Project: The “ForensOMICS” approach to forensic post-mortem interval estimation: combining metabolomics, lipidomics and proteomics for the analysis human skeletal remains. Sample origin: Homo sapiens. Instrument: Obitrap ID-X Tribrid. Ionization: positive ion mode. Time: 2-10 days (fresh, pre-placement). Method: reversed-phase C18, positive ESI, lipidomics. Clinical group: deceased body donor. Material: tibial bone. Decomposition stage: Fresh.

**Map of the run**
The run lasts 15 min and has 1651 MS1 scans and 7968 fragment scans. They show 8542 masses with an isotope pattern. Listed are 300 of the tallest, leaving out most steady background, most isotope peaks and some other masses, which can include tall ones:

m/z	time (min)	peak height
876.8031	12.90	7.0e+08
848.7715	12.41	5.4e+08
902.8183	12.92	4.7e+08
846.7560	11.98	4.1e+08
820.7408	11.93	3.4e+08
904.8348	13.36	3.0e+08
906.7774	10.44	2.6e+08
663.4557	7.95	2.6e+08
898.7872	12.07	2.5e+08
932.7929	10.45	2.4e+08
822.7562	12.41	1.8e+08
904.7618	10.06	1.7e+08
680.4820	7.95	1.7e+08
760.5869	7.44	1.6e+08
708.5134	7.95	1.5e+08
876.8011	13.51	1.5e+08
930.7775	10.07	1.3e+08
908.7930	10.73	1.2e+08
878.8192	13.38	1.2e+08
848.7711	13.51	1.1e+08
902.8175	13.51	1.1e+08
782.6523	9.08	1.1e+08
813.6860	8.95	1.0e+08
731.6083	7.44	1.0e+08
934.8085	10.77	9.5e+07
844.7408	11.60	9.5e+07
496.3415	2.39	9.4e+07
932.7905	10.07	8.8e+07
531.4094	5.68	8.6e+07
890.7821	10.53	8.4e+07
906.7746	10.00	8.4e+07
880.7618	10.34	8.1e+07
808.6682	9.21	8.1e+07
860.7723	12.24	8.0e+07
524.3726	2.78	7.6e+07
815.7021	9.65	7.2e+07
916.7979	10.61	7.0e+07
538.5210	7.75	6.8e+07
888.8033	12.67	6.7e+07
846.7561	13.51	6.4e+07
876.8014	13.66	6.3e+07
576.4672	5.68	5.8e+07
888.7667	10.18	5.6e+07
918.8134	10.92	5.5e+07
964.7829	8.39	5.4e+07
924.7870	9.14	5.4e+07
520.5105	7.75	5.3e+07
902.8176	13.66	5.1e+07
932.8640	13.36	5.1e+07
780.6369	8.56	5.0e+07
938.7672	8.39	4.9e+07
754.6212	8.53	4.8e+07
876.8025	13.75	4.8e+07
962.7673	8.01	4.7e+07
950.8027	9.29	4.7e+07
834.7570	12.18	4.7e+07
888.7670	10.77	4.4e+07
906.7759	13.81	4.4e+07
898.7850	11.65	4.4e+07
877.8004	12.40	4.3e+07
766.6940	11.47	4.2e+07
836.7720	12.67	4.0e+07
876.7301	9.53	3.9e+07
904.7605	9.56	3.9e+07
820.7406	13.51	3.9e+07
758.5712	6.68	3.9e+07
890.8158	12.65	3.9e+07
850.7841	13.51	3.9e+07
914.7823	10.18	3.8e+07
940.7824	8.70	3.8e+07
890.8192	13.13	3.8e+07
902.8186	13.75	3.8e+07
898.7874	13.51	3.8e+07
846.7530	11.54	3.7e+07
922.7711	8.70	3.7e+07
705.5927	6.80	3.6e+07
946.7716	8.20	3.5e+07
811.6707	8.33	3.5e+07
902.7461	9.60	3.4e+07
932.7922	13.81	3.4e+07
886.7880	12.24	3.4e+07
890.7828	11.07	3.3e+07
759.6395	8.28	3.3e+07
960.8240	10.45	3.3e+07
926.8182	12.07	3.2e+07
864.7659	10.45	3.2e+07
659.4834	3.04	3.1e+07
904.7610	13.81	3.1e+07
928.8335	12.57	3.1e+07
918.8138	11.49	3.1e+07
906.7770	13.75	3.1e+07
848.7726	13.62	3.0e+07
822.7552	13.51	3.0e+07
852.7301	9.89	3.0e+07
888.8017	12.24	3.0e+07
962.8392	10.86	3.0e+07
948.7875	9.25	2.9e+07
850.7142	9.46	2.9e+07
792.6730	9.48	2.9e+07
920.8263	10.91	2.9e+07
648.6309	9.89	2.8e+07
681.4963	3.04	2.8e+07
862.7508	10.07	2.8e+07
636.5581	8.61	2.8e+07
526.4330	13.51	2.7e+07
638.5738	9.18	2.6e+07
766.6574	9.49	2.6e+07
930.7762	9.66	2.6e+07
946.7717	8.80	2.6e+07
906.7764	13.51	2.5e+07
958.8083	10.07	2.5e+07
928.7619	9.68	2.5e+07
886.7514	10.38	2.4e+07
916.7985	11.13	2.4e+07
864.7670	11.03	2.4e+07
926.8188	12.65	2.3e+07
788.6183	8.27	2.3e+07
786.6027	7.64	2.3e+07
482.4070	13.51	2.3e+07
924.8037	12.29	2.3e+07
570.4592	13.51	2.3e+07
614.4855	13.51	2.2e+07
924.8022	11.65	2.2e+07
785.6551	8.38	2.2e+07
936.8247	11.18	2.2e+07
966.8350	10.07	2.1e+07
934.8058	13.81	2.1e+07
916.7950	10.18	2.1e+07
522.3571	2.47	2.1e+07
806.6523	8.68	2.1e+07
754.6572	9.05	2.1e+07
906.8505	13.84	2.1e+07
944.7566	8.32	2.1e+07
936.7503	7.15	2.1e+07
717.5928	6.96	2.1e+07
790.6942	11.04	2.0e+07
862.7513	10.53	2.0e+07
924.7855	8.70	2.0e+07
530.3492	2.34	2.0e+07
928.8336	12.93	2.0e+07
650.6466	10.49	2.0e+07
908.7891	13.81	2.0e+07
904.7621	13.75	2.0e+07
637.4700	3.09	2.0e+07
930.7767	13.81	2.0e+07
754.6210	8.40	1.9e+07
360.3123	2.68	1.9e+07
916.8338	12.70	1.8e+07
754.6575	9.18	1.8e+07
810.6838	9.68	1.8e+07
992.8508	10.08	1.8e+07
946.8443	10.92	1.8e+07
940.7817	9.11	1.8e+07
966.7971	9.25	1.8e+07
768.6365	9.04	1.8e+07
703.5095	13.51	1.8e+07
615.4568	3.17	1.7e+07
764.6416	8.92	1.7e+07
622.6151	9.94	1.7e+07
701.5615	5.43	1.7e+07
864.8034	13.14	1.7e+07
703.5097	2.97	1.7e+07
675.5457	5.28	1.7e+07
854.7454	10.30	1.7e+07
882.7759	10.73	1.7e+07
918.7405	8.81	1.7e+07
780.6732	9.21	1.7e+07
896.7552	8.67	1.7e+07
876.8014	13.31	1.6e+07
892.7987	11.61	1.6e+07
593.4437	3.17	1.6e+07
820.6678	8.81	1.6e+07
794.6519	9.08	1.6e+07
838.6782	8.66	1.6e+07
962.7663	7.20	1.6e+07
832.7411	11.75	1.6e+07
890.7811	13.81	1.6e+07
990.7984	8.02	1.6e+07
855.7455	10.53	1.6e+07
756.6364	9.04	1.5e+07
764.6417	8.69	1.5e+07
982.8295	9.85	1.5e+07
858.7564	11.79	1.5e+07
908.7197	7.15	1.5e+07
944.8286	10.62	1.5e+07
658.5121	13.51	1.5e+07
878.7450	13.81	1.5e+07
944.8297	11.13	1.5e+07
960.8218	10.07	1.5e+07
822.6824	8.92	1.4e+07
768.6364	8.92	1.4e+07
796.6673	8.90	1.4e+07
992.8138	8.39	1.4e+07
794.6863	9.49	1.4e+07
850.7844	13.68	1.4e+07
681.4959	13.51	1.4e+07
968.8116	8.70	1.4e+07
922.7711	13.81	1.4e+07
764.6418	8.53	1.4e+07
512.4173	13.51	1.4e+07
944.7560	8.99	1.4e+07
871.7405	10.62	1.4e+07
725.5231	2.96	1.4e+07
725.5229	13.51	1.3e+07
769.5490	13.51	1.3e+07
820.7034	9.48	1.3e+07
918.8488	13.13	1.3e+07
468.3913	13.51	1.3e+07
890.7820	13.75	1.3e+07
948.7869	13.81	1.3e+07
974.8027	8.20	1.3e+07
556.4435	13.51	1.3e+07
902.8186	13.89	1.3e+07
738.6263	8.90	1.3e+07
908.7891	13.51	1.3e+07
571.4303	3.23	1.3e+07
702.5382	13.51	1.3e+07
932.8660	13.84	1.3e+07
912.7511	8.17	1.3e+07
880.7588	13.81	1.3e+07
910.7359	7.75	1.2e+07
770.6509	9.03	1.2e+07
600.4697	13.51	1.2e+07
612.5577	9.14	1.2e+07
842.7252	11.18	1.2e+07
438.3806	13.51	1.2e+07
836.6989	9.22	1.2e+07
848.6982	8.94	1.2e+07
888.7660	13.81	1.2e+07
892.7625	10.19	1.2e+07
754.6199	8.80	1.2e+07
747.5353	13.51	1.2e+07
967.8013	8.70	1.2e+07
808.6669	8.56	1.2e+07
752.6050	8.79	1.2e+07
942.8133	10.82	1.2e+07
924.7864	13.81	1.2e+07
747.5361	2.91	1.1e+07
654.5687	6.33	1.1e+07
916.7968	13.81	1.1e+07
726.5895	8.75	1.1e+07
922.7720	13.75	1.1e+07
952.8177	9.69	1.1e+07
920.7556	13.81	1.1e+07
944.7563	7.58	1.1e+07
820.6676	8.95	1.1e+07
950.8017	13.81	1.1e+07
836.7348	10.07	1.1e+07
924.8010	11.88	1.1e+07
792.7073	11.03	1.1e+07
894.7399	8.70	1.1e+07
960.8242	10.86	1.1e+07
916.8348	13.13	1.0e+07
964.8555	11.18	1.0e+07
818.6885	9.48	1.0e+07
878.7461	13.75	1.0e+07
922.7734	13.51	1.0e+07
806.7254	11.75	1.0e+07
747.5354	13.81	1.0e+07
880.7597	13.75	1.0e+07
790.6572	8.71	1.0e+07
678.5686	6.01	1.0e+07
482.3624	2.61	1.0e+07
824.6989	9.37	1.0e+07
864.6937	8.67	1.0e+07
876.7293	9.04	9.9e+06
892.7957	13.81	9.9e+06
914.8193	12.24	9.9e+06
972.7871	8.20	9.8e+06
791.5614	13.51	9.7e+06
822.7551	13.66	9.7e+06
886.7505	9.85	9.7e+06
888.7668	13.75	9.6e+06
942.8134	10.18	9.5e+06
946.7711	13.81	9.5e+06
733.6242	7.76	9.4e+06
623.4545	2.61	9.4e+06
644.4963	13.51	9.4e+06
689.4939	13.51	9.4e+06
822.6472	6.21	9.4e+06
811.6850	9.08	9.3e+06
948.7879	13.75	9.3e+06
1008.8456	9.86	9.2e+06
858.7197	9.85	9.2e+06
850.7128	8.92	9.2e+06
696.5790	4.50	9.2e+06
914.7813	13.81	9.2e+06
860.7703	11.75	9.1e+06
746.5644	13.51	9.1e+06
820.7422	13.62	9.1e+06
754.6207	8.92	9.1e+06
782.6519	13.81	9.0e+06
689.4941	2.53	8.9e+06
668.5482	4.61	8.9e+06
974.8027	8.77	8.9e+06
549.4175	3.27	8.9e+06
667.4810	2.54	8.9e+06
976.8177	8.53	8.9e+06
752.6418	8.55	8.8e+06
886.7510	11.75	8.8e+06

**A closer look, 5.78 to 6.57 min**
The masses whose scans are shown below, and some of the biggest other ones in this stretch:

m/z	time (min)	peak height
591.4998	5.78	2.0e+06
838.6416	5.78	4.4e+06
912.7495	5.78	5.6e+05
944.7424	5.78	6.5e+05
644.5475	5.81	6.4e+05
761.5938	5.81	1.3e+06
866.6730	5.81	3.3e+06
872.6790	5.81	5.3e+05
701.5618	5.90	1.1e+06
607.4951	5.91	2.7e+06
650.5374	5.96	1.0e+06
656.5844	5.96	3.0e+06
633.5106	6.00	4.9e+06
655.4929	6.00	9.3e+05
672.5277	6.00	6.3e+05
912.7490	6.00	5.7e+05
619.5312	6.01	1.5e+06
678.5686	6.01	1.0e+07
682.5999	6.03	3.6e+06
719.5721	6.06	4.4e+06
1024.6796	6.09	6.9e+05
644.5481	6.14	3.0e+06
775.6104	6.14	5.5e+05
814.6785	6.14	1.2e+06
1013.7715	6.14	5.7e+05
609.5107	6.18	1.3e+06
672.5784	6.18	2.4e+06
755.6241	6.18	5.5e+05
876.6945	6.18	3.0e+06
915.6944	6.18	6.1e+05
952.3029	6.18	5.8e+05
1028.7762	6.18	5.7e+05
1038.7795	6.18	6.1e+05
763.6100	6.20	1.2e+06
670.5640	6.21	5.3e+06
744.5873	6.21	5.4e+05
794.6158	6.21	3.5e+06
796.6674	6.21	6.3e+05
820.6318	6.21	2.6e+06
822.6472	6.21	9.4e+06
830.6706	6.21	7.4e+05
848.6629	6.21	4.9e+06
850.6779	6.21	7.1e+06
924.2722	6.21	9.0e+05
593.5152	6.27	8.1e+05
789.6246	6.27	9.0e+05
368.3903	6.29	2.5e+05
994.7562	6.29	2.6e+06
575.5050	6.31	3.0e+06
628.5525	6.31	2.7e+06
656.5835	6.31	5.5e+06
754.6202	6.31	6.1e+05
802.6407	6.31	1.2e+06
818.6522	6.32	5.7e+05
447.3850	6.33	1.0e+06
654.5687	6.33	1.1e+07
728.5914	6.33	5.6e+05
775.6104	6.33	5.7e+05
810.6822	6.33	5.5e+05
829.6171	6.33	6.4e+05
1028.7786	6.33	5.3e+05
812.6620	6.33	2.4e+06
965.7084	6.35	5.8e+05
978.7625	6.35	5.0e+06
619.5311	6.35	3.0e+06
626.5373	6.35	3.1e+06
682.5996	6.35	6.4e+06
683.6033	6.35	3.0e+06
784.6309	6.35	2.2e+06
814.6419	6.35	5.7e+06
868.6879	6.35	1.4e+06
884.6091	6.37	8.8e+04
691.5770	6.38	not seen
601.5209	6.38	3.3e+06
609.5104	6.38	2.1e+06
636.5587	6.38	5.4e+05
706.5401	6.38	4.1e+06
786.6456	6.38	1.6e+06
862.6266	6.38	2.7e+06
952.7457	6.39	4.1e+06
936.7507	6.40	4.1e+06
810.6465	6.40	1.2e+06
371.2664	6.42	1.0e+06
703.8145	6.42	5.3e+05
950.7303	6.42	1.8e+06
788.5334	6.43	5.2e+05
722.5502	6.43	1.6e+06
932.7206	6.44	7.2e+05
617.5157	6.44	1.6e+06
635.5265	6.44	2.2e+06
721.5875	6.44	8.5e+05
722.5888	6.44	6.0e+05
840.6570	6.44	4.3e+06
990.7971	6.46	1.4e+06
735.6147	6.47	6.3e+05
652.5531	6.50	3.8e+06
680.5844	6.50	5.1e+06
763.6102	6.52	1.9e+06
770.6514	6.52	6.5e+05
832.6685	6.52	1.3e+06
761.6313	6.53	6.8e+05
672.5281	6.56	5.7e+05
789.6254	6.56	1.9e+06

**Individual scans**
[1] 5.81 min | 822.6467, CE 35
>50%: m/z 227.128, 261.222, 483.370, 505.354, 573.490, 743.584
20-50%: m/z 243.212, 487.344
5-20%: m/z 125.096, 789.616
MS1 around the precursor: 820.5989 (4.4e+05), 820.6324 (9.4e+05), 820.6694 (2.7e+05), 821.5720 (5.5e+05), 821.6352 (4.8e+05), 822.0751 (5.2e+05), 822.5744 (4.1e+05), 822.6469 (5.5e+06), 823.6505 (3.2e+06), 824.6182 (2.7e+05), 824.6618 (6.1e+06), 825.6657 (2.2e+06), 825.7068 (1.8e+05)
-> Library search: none. Formula: undetermined. Small ions: 125.096 C8H13O+.

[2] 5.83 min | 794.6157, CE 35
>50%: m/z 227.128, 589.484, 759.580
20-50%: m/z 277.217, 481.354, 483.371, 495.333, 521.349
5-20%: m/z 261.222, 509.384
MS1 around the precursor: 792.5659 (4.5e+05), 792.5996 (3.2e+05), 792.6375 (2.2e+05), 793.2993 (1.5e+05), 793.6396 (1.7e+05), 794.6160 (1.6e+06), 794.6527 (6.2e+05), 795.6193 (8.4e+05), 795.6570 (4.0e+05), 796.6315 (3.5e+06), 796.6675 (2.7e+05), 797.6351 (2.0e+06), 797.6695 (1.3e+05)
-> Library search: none. Formula: undetermined.

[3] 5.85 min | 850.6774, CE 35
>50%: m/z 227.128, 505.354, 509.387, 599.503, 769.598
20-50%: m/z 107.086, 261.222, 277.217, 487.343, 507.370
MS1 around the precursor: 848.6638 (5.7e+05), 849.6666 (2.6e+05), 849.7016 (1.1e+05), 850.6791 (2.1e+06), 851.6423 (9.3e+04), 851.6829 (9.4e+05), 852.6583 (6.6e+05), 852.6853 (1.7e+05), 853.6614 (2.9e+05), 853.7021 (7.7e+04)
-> Best ion formula, uncertain: C50H92NO9+. Confidence 0.69.
Peak assignments: 107.086 = C8H11+; 227.128 = C12H19O4+; 261.222 = C18H29O+; 277.217 = C18H29O2+; 505.354 = C30H49O6+; 507.370 = C30H51O6+; 599.503 = C39H67O4+; 769.598 = C48H81O7+

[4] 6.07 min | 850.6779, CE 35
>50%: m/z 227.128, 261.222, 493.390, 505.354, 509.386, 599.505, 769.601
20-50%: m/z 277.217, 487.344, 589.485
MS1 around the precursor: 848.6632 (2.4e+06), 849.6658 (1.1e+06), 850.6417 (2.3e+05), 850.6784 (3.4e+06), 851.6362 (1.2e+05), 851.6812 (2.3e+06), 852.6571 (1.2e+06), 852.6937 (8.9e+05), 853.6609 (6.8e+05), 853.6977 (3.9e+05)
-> Best ion formula, uncertain: C50H92NO9+. Confidence 0.69.
Peak assignments: 227.128 = C12H19O4+; 261.222 = C18H29O+; 277.217 = C18H29O2+; 493.390 = C30H53O5+; 505.354 = C30H49O6+; 509.386 = C30H53O6+; 589.485 = C37H65O5+; 599.505 = C39H67O4+; 769.601 = C48H81O7+

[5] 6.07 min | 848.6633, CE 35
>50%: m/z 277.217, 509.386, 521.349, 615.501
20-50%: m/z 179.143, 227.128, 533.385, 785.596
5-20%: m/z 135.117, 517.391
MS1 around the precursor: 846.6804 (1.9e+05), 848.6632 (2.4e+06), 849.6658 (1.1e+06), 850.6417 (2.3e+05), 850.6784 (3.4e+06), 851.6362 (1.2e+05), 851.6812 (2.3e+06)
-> Best ion formula, uncertain: C50H90NO9+. Confidence 0.65.
Peak assignments: 179.143 = C12H19O+; 227.128 = C12H19O4+; 277.217 = C18H29O2+; 509.386 = C30H53O6+; 517.391 = C32H53O5+; 521.349 = C30H49O7+; 533.385 = C32H53O6+; 615.501 = C39H67O5+; 785.596 = C48H81O8+

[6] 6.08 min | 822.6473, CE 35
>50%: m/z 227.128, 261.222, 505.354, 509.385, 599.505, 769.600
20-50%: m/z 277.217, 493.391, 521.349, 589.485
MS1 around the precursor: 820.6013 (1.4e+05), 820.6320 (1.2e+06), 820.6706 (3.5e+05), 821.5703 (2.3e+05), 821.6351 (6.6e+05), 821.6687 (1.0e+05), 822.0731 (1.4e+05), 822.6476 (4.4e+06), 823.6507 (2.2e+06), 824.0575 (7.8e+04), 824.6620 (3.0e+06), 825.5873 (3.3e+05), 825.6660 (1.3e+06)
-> Best ion formula, uncertain: C48H88NO9+.
Peak assignments: 227.128 = C12H19O4+; 261.222 = C18H29O+; 277.217 = C18H29O2+; 493.391 = C30H53O5+; 505.354 = C30H49O6+; 509.385 = C30H53O6+; 521.349 = C30H49O7+; 589.485 = C37H65O5+; 599.505 = C39H67O4+; 769.600 = C48H81O7+ (loss of 2 H2O + NH3)

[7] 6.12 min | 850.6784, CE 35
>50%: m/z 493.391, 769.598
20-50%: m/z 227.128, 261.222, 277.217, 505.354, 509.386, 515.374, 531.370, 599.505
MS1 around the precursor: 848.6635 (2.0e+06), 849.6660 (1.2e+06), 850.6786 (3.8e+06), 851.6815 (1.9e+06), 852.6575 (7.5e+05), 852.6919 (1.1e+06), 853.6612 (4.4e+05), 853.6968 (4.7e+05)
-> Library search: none. Formula: undetermined.

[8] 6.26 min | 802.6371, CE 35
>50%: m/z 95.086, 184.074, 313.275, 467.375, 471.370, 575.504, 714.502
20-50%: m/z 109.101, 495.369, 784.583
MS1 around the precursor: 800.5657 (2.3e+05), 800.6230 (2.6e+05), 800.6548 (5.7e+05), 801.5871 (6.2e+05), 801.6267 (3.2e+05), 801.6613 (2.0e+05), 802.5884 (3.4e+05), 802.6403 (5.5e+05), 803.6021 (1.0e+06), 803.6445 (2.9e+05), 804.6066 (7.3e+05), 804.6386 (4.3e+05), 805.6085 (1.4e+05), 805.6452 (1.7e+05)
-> Lipid: PC 37:1 (C45H88NO8P, [M+H]+). Sum composition; the individual chains are not resolved.
Peak assignments: 95.086 = C7H11+; 109.101 = C8H13+; 184.074 = C5H15NO4P+; 313.275 = C19H37O3+; 467.375 = C28H51O5+; 575.504 = C37H67O4+

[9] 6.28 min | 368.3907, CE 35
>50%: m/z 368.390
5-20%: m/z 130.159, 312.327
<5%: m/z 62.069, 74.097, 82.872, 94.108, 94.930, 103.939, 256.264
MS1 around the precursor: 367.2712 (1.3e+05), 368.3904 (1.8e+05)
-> C24H50NO+; most likely C24H49NO as [M+H]+. No structure assigned. Confidence 0.94.
Chance of each structure for C24H49NO [M+H]+: 0.50 N,N-dibutylhexadecanamide, CCCCCCCCCCCCCCCC(=O)N(CCCC)CCCC; 0.50 something else
Peak assignments: 74.097 = C4H12N+; 130.159 = C8H20N+; 256.264 = C16H34NO+; 312.327 = C20H42NO+ (loss of C4H8); 368.390 = C24H50NO+ (precursor)

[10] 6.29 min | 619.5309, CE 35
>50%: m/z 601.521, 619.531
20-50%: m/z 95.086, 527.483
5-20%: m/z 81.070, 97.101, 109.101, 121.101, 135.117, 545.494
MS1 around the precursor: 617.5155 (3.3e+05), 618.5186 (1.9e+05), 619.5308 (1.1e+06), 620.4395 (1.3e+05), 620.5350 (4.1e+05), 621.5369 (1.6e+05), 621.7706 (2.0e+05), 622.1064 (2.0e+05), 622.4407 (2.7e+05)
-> The ion is C39H71O5+. Confidence 0.96.
Peak assignments: 81.070 = C6H9+; 95.086 = C7H11+; 97.101 = C7H13+; 109.101 = C8H13+; 527.483 = C36H63O2+ (loss of C3H8O3); 545.494 = C36H65O3+ (loss of C3H6O2); 601.521 = C39H69O4+ (loss of H2O); 619.531 = C39H71O5+ (precursor)

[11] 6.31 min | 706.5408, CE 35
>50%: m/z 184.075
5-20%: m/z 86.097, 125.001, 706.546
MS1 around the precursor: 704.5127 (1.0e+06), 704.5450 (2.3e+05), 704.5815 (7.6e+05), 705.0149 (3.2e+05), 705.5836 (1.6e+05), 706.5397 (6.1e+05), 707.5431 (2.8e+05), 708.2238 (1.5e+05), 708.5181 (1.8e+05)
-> C38H77NO8P+; most likely C38H76NO8P as [M+H]+. No structure assigned. Confidence 0.96.
Peak assignments: 86.097 = C5H12N+; 125.001 = C2H6O4P+; 184.075 = C12H10NO+; 706.546 = C38H77NO8P+ (precursor)

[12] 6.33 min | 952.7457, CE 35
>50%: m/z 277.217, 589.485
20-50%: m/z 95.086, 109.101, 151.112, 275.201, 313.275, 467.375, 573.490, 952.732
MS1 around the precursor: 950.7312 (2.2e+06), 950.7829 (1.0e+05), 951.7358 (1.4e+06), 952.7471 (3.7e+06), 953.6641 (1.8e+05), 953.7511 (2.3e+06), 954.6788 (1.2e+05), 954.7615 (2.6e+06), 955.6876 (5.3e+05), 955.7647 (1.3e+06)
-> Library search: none. Formula: undetermined. Small ions: 151.112 C10H15O+, 109.101 C8H13+, 95.086 C7H11+.

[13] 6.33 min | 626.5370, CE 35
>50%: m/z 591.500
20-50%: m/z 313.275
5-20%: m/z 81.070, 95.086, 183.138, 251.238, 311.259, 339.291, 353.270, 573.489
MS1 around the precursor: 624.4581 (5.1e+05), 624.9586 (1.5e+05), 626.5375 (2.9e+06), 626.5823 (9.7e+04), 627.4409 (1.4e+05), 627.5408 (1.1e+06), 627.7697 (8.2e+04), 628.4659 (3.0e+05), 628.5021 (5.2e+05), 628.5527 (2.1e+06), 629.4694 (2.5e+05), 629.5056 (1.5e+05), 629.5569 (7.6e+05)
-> Best ion formula, uncertain: C37H72NO6+.
Peak assignments: 81.070 = C6H9+; 95.086 = C7H11+; 183.138 = C11H19O2+; 251.238 = C17H31O+; 311.259 = C19H35O3+; 313.275 = C19H37O3+; 339.291 = C21H39O3+; 353.270 = C21H37O4+; 573.489 = C37H65O4+ (loss of 2 H2O + NH3); 591.500 = C37H67O5+ (loss of H2O + NH3)

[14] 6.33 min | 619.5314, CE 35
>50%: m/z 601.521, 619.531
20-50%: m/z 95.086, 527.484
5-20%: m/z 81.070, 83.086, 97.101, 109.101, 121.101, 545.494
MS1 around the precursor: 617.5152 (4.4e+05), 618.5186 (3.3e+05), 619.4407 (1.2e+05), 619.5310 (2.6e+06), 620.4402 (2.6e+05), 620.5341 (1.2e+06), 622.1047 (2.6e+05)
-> The ion is C39H71O5+. Confidence 0.96.
Peak assignments: 81.070 = C6H9+; 83.086 = C6H11+; 95.086 = C7H11+; 97.101 = C7H13+; 109.101 = C8H13+; 527.484 = C36H63O2+ (loss of C3H8O3); 545.494 = C36H65O3+ (loss of C3H6O2); 601.521 = C39H69O4+ (loss of H2O); 619.531 = C39H71O5+ (precursor)

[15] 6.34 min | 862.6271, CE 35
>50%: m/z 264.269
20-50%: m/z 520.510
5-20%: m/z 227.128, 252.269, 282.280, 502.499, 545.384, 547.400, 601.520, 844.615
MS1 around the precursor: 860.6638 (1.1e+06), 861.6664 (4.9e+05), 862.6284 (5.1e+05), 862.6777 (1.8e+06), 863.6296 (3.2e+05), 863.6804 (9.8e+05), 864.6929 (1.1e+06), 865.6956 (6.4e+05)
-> [M+H]+ of C46H87NO13. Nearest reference: Hex2Cer 18:1;O2/16:0; the fit is partial.
Peak assignments: 252.269 = C17H34N+; 264.269 = C18H34N+; 282.280 = C18H36NO+; 502.499 = C34H64NO+; 520.510 = C34H66NO2+; 844.615 = C46H86NO12+ (loss of H2O)

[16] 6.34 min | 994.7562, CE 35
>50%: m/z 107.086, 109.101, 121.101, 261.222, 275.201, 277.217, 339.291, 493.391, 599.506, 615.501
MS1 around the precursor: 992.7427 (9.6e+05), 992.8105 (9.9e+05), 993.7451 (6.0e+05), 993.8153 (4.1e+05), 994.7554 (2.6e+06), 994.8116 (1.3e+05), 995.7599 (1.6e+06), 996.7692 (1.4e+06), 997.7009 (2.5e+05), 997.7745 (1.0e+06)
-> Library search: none. Formula: undetermined. Small ions: 109.101 C8H13+, 107.086 C8H11+.

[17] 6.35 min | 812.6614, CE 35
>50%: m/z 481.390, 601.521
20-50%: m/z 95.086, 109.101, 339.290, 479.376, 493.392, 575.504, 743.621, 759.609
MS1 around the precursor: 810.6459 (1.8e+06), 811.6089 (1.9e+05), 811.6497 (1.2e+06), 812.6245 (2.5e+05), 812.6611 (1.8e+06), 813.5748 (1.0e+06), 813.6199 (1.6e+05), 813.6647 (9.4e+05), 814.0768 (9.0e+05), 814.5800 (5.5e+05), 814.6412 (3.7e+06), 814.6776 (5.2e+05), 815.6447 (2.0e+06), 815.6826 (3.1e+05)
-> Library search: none. Formula: undetermined. Small ions: 109.101 C8H13+, 95.086 C7H11+.

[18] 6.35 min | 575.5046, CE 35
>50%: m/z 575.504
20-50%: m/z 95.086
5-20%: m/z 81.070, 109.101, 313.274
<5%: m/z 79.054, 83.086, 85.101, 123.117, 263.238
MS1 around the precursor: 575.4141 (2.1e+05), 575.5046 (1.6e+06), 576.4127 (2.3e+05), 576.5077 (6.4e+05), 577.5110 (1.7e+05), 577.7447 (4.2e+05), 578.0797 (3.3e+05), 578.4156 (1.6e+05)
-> The ion is C37H67O4+. Confidence 1.00.
Peak assignments: 79.054 = C6H7+; 81.070 = C6H9+; 83.086 = C6H11+; 85.101 = C6H13+; 95.086 = C7H11+; 109.101 = C8H13+; 123.117 = C9H15+; 263.238 = C18H31O+; 313.274 = C19H37O3+; 575.504 = C37H67O4+ (precursor)

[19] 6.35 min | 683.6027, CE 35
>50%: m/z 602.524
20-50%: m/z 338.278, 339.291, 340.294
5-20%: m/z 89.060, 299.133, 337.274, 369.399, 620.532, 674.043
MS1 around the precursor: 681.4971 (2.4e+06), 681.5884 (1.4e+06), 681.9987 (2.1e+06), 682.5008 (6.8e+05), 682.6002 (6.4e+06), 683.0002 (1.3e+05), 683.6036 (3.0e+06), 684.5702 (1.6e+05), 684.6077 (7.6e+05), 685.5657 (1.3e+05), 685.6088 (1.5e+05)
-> The ion is C41H80NO6+. What was isolated is the M+1 isotope of that ion.

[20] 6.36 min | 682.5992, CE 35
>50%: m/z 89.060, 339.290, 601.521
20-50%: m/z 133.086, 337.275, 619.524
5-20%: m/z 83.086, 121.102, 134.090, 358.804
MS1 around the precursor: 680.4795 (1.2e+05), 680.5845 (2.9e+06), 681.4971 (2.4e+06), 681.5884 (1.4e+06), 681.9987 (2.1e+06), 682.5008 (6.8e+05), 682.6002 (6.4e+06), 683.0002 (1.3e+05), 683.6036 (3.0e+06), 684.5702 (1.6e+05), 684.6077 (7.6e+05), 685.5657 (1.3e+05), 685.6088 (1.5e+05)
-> Best ion formula, uncertain: C41H80NO6+. Confidence 0.62.
Peak assignments: 83.086 = C6H11+; 337.275 = C21H37O3+; 339.290 = C21H39O3+; 601.521 = C39H69O4+

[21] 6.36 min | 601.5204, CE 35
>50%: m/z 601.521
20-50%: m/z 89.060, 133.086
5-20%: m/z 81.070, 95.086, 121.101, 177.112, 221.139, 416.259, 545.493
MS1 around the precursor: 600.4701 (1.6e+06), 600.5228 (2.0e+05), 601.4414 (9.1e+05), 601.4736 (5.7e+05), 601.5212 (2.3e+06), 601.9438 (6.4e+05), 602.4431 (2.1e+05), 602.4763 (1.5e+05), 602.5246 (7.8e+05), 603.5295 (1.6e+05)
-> The ion is C39H69O4+. This ion alone may not settle the call. Confidence 0.93.
Peak assignments: 81.070 = C6H9+; 95.086 = C7H11+; 545.493 = C36H65O3+ (loss of C3H4O); 601.521 = C39H69O4+ (precursor)

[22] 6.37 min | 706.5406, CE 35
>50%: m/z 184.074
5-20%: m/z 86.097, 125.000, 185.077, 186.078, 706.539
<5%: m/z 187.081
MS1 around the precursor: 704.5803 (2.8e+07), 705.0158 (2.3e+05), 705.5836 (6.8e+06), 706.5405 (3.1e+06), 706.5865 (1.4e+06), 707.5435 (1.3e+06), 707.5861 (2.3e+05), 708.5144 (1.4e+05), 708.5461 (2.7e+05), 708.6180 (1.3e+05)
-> Lipid: PC 30:0 (C38H76NO8P, [M+H]+).
Peak assignments: 86.097 = C5H12N+; 125.000 = C2H6O4P+; 184.074 = C5H15NO4P+; 706.539 = C38H77NO8P+ (precursor)

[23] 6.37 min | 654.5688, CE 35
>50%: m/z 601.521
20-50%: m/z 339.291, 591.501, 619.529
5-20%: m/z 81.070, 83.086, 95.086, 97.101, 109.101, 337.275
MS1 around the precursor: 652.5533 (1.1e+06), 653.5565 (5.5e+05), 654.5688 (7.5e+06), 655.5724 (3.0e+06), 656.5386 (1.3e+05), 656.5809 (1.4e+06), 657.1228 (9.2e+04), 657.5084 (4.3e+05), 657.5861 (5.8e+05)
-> C39H76NO6+; most likely C39H72O6 as [M+NH4]+. No structure assigned. Confidence 0.98.
Peak assignments: 81.070 = C6H9+; 83.086 = C6H11+; 95.086 = C7H11+; 97.101 = C7H13+; 109.101 = C8H13+; 337.275 = C21H37O3+; 339.291 = C21H39O3+; 591.501 = C37H67O5+; 601.521 = C39H69O4+ (loss of 2 H2O + NH3); 619.529 = C39H71O5+ (loss of H2O + NH3)

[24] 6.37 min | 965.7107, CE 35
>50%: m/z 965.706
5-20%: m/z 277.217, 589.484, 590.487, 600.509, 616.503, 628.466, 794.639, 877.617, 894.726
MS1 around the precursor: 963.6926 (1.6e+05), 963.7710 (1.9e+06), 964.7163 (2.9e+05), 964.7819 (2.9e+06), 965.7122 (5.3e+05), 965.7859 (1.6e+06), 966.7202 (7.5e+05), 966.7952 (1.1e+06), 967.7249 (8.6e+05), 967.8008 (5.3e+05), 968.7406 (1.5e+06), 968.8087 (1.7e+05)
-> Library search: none. Formula: undetermined. The spectrum may be mixed.

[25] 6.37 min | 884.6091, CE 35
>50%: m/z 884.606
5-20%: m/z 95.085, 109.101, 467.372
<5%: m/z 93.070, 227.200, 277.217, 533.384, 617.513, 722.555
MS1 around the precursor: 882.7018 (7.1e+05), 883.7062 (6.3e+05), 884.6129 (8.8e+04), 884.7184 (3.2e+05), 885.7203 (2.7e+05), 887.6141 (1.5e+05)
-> Tentatively the lipid Hex2Cer 34:1;O2 (C46H87NO13, [M+Na]+). This ion alone may not settle the call. Confidence 0.67. The spectrum may be mixed.
Peak assignments: 93.070 = C7H9+; 95.085 = C7H11+; 109.101 = C8H13+; 227.200 = C14H27O2+; 277.217 = C18H29O2+; 722.555 = C40H77NNaO8+; 884.606 = C46H87NNaO13+ (precursor)

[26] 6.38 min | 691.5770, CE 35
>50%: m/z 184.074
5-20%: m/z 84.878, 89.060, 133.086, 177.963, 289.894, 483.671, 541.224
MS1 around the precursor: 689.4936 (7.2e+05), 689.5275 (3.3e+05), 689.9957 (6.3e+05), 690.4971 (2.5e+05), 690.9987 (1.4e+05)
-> Lipid: SM 33:0;O2 (C38H79N2O6P, [M+H]+). Sum composition; the individual chains are not resolved.
Peak assignments: 184.074 = C5H15NO4P+

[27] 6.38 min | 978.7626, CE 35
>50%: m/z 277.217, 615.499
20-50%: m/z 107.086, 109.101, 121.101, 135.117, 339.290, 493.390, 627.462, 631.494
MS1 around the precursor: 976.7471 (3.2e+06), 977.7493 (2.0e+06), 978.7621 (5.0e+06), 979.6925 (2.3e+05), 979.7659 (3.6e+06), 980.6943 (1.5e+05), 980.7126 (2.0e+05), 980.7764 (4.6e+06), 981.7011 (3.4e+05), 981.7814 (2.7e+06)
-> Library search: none. Formula: undetermined. Small ions: 109.101 C8H13+, 107.086 C8H11+.

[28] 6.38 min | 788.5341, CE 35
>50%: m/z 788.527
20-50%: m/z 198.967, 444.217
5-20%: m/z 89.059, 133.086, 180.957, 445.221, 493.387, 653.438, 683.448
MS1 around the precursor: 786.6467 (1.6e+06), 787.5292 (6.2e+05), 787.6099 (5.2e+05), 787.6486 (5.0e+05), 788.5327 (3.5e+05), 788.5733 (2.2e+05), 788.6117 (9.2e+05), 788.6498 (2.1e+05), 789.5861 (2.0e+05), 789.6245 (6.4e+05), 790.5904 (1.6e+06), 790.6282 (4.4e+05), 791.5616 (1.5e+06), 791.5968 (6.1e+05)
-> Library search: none. Formula: undetermined. Small ions: 89.059 C4H9O2+. Possible markers: 89.059 (polyethylene glycol unit). The spectrum may be mixed.

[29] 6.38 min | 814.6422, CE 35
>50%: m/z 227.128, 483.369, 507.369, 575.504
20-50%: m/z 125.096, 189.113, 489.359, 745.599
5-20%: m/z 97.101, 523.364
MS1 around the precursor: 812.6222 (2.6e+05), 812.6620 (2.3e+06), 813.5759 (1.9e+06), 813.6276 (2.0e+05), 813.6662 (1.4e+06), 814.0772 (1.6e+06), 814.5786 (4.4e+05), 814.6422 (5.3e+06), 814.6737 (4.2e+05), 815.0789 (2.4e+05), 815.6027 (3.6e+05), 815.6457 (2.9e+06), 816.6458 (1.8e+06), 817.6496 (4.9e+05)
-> Best ion formula, uncertain: C46H88NO10+.
Peak assignments: 97.101 = C7H13+; 125.096 = C8H13O+; 189.113 = C9H17O4+; 227.128 = C12H19O4+; 483.369 = C28H51O6+; 575.504 = C37H67O4+

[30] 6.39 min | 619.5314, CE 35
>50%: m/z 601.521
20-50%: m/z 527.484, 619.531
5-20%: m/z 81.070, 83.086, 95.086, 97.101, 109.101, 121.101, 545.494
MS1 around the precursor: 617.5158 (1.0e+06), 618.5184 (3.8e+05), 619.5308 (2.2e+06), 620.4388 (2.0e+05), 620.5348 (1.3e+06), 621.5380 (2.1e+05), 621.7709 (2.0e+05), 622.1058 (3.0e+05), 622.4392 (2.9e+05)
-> Appears at about the same time as scan 23, and the two masses fit one molecule, C39H72O6, as [M+NH4]+ there and [M+H-H2O]+ here. So this ion is probably C39H71O5+.
Peak assignments: 81.070 = C6H9+; 83.086 = C6H11+; 95.086 = C7H11+; 97.101 = C7H13+; 109.101 = C8H13+; 527.484 = C36H63O2+ (loss of C3H8O3); 545.494 = C36H65O3+ (loss of C3H6O2); 601.521 = C39H69O4+ (loss of H2O); 619.531 = C39H71O5+ (precursor)

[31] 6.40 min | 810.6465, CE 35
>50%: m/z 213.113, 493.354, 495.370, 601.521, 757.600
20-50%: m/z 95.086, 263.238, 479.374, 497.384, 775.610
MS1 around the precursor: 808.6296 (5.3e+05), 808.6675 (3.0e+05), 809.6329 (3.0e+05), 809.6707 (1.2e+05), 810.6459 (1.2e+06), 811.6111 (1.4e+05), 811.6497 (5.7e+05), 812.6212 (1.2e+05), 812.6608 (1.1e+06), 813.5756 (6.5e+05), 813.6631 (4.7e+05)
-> Best ion formula, uncertain: C47H88NO9+.
Peak assignments: 95.086 = C7H11+; 213.113 = C11H17O4+; 263.238 = C18H31O+; 479.374 = C29H51O5+; 493.354 = C29H49O6+; 495.370 = C29H51O6+; 497.384 = C29H53O6+; 601.521 = C39H69O4+; 757.600 = C47H81O7+ (loss of 2 H2O + NH3); 775.610 = C47H83O8+ (loss of H2O + NH3)

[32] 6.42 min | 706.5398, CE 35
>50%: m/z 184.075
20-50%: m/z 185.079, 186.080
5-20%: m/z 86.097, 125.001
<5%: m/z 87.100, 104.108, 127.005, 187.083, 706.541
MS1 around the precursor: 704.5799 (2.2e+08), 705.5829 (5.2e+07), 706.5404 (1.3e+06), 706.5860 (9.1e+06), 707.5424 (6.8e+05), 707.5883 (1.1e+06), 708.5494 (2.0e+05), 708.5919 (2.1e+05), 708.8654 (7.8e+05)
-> C38H77NO8P+; most likely C38H76NO8P as [M+H]+. No structure assigned. This scan alone may not settle the call. Confidence 0.92. The spectrum may be mixed.
Peak assignments: 86.097 = C5H12N+; 184.075 = C12H10NO+; 706.541 = C38H77NO8P+ (precursor)

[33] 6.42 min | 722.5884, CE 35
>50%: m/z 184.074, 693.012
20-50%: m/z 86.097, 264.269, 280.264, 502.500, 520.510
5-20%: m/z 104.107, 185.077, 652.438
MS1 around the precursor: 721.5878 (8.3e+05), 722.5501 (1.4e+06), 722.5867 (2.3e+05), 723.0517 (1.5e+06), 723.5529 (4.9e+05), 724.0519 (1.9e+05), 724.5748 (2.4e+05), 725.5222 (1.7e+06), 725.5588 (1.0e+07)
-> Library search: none. Formula: undetermined. Small ions: 104.107 C5H14NO+, 86.097 C5H12N+. Possible markers: 104.107 (choline). The spectrum may be mixed.

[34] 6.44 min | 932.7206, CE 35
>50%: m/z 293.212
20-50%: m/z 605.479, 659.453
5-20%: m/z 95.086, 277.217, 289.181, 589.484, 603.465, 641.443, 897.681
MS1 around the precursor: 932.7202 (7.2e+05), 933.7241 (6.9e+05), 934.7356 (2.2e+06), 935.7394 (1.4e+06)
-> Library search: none. Formula: undetermined. Neutral losses: H2O + NH3 to 897.681. Small ions: 95.086 C7H11+.

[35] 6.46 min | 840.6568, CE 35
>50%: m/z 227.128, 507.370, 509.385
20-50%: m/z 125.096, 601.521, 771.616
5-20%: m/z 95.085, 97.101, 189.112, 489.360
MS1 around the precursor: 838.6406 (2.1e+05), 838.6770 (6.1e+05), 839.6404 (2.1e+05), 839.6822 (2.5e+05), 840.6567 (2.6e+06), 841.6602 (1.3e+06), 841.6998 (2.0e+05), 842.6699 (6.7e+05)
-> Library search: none. Formula: undetermined. Small ions: 125.096 C8H13O+, 97.101 C7H13+, 95.085 C7H11+.

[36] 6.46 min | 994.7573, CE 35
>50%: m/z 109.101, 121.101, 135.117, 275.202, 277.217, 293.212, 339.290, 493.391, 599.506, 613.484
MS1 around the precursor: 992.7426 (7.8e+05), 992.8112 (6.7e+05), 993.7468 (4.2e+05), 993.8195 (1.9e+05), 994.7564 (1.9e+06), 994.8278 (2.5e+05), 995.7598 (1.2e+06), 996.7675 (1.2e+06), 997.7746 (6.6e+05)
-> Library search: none. Formula: undetermined. Small ions: 109.101 C8H13+.

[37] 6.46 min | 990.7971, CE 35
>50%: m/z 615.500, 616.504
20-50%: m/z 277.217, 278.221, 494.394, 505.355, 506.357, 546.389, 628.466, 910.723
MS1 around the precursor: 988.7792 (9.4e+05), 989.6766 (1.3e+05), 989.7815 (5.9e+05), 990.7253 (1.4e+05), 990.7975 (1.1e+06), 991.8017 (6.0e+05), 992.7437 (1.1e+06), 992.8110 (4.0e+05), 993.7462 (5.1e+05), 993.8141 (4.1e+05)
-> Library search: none. Formula: undetermined.

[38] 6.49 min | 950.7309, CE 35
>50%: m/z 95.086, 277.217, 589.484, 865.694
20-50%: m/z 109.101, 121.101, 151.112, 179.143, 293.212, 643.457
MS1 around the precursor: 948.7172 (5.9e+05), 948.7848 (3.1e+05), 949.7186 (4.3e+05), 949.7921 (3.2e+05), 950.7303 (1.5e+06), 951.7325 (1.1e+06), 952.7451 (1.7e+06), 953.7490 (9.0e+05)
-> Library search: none. Formula: undetermined. Small ions: 151.112 C10H15O+, 109.101 C8H13+, 95.086 C7H11+.

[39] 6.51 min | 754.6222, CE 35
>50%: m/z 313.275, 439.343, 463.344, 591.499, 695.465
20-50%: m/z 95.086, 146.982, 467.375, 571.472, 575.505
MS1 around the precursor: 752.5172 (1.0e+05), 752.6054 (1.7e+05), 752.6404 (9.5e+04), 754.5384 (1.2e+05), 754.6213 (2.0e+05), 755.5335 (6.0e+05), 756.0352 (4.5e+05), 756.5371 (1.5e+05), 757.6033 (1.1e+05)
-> Best ion formula, uncertain: C44H84NO8+. This scan alone may not settle the call. Confidence 0.71.
Peak assignments: 95.086 = C7H11+; 313.275 = C19H37O3+; 439.343 = C26H47O5+; 467.375 = C28H51O5+; 575.505 = C37H67O4+; 591.499 = C37H67O5+

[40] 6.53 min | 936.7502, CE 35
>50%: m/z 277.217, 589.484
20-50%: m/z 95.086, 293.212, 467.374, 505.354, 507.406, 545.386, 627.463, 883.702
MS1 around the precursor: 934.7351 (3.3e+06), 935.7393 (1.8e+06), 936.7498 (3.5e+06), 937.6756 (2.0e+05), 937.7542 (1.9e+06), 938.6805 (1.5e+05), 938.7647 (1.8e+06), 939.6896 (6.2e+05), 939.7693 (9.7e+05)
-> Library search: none. Formula: undetermined. Small ions: 95.086 C7H11+.

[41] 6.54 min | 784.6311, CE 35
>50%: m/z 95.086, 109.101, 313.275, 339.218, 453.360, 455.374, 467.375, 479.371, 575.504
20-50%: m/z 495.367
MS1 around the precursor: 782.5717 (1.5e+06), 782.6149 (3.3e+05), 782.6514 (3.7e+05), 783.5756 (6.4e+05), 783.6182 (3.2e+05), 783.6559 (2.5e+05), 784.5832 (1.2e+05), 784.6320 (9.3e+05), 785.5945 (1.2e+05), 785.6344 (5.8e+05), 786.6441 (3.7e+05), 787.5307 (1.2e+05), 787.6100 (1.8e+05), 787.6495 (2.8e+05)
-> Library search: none. Formula: undetermined. Small ions: 109.101 C8H13+, 95.086 C7H11+.

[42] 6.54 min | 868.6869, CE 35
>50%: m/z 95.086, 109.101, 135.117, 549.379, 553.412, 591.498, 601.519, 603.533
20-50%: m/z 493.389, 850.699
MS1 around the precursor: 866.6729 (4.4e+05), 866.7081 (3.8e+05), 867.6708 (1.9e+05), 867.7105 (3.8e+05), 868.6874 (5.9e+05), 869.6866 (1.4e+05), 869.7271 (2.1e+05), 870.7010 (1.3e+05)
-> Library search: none. Formula: undetermined. Small ions: 109.101 C8H13+, 95.086 C7H11+.

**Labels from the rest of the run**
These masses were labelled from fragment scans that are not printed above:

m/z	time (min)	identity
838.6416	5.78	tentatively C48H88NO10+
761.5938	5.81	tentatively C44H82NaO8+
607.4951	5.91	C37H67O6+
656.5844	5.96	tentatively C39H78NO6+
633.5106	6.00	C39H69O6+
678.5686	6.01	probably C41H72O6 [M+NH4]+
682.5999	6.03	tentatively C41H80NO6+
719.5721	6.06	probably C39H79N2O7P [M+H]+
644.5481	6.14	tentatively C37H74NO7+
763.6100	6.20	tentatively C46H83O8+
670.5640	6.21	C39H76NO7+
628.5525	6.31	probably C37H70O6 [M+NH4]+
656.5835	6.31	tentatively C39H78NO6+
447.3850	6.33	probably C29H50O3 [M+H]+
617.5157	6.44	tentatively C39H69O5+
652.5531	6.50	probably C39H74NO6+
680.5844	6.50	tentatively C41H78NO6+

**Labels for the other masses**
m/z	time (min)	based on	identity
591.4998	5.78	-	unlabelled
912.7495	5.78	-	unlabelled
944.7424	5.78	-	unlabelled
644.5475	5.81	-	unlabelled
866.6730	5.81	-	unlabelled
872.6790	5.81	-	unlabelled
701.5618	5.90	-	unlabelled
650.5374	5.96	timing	probably [M+NH4]+ of the molecule that gives 633.5106 (C39H68O6)
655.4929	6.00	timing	probably [M+Na]+ of the molecule that gives 633.5106 (C39H68O6)
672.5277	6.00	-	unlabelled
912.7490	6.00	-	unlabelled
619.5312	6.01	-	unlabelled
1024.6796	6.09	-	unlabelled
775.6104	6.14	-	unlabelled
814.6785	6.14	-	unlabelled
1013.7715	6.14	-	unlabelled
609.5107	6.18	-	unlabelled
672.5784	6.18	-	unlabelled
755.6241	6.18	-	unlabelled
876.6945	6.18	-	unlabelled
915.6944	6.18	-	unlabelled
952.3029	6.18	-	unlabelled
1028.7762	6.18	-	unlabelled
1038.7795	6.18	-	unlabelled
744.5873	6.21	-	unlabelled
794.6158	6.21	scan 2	unlabelled
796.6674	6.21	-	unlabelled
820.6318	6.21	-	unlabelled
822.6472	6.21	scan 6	tentatively C48H88NO9+
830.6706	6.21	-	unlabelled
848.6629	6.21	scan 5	tentatively C50H90NO9+
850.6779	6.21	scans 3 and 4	tentatively C50H92NO9+
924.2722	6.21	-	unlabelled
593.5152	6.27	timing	probably [M+H-H2O]+ of the molecule that gives 628.5525 (C37H70O6)
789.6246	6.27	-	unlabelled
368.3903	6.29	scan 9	probably C24H49NO [M+H]+
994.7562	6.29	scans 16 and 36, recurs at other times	unlabelled (perhaps background, or a peak's tail)
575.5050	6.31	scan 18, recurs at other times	C37H67O4+ (perhaps background, or a peak's tail)
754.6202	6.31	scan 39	tentatively C44H84NO8+
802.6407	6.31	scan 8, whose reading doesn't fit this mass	unlabelled
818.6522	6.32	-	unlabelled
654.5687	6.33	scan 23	probably C39H72O6 [M+NH4]+
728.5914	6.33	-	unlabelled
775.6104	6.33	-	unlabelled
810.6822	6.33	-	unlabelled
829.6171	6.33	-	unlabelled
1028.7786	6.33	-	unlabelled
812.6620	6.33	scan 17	unlabelled
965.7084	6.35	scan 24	unlabelled
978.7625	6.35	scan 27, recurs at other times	unlabelled (perhaps background, or a peak's tail)
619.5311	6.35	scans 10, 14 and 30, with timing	probably [M+H-H2O]+ of the molecule that gives 654.5687 (C39H72O6)
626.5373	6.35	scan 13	tentatively C37H72NO6+
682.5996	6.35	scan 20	tentatively C41H80NO6+
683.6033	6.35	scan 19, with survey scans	probably an isotope peak of 682.5996
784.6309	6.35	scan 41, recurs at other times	unlabelled (perhaps background, or a peak's tail)
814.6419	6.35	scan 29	tentatively C46H88NO10+
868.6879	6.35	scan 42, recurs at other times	unlabelled (perhaps background, or a peak's tail)
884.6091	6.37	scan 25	tentatively Hex2Cer 34:1;O2, C46H87NO13 [M+Na]+ (the spectrum may be mixed)
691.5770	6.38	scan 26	SM 33:0;O2, C38H79N2O6P [M+H]+ (not in the survey scan, so doubtful)
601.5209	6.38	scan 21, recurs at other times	probably C39H69O4+ (perhaps background, or a peak's tail)
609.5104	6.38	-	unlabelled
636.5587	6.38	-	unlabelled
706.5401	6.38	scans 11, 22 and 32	PC 30:0, C38H76NO8P [M+H]+
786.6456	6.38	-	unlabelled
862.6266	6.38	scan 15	tentatively Hex2Cer 18:1;O2/16:0 or an isomer, C46H87NO13 [M+H]+
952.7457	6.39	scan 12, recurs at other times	unlabelled (perhaps background, or a peak's tail)
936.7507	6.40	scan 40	unlabelled
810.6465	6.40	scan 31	tentatively C47H88NO9+
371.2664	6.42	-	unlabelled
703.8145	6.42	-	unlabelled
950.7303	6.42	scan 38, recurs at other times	unlabelled (perhaps background, or a peak's tail)
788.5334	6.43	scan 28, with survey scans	probably an isotope peak of 787.5294
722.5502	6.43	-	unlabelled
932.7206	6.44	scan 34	unlabelled
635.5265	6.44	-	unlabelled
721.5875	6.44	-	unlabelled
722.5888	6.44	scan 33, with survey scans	probably an isotope peak of 721.5875
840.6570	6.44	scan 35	unlabelled
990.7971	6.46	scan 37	unlabelled
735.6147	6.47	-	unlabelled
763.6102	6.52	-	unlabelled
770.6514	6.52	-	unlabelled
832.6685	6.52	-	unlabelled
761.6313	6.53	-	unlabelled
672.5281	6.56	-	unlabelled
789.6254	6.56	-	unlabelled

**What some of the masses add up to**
- At 6.00 min, 3 masses probably come from one molecule, C39H68O6: 633.5106 [M+H]+, 655.4929 [M+Na]+ and 650.5374 [M+NH4]+.
- At 6.31 min, 2 masses probably come from one molecule, C37H70O6: 628.5525 [M+NH4]+ and 593.5152 [M+H-H2O]+.
- At 6.33 min, 2 masses probably come from one molecule, C39H72O6: 654.5687 [M+NH4]+ and 619.5311 [M+H-H2O]+.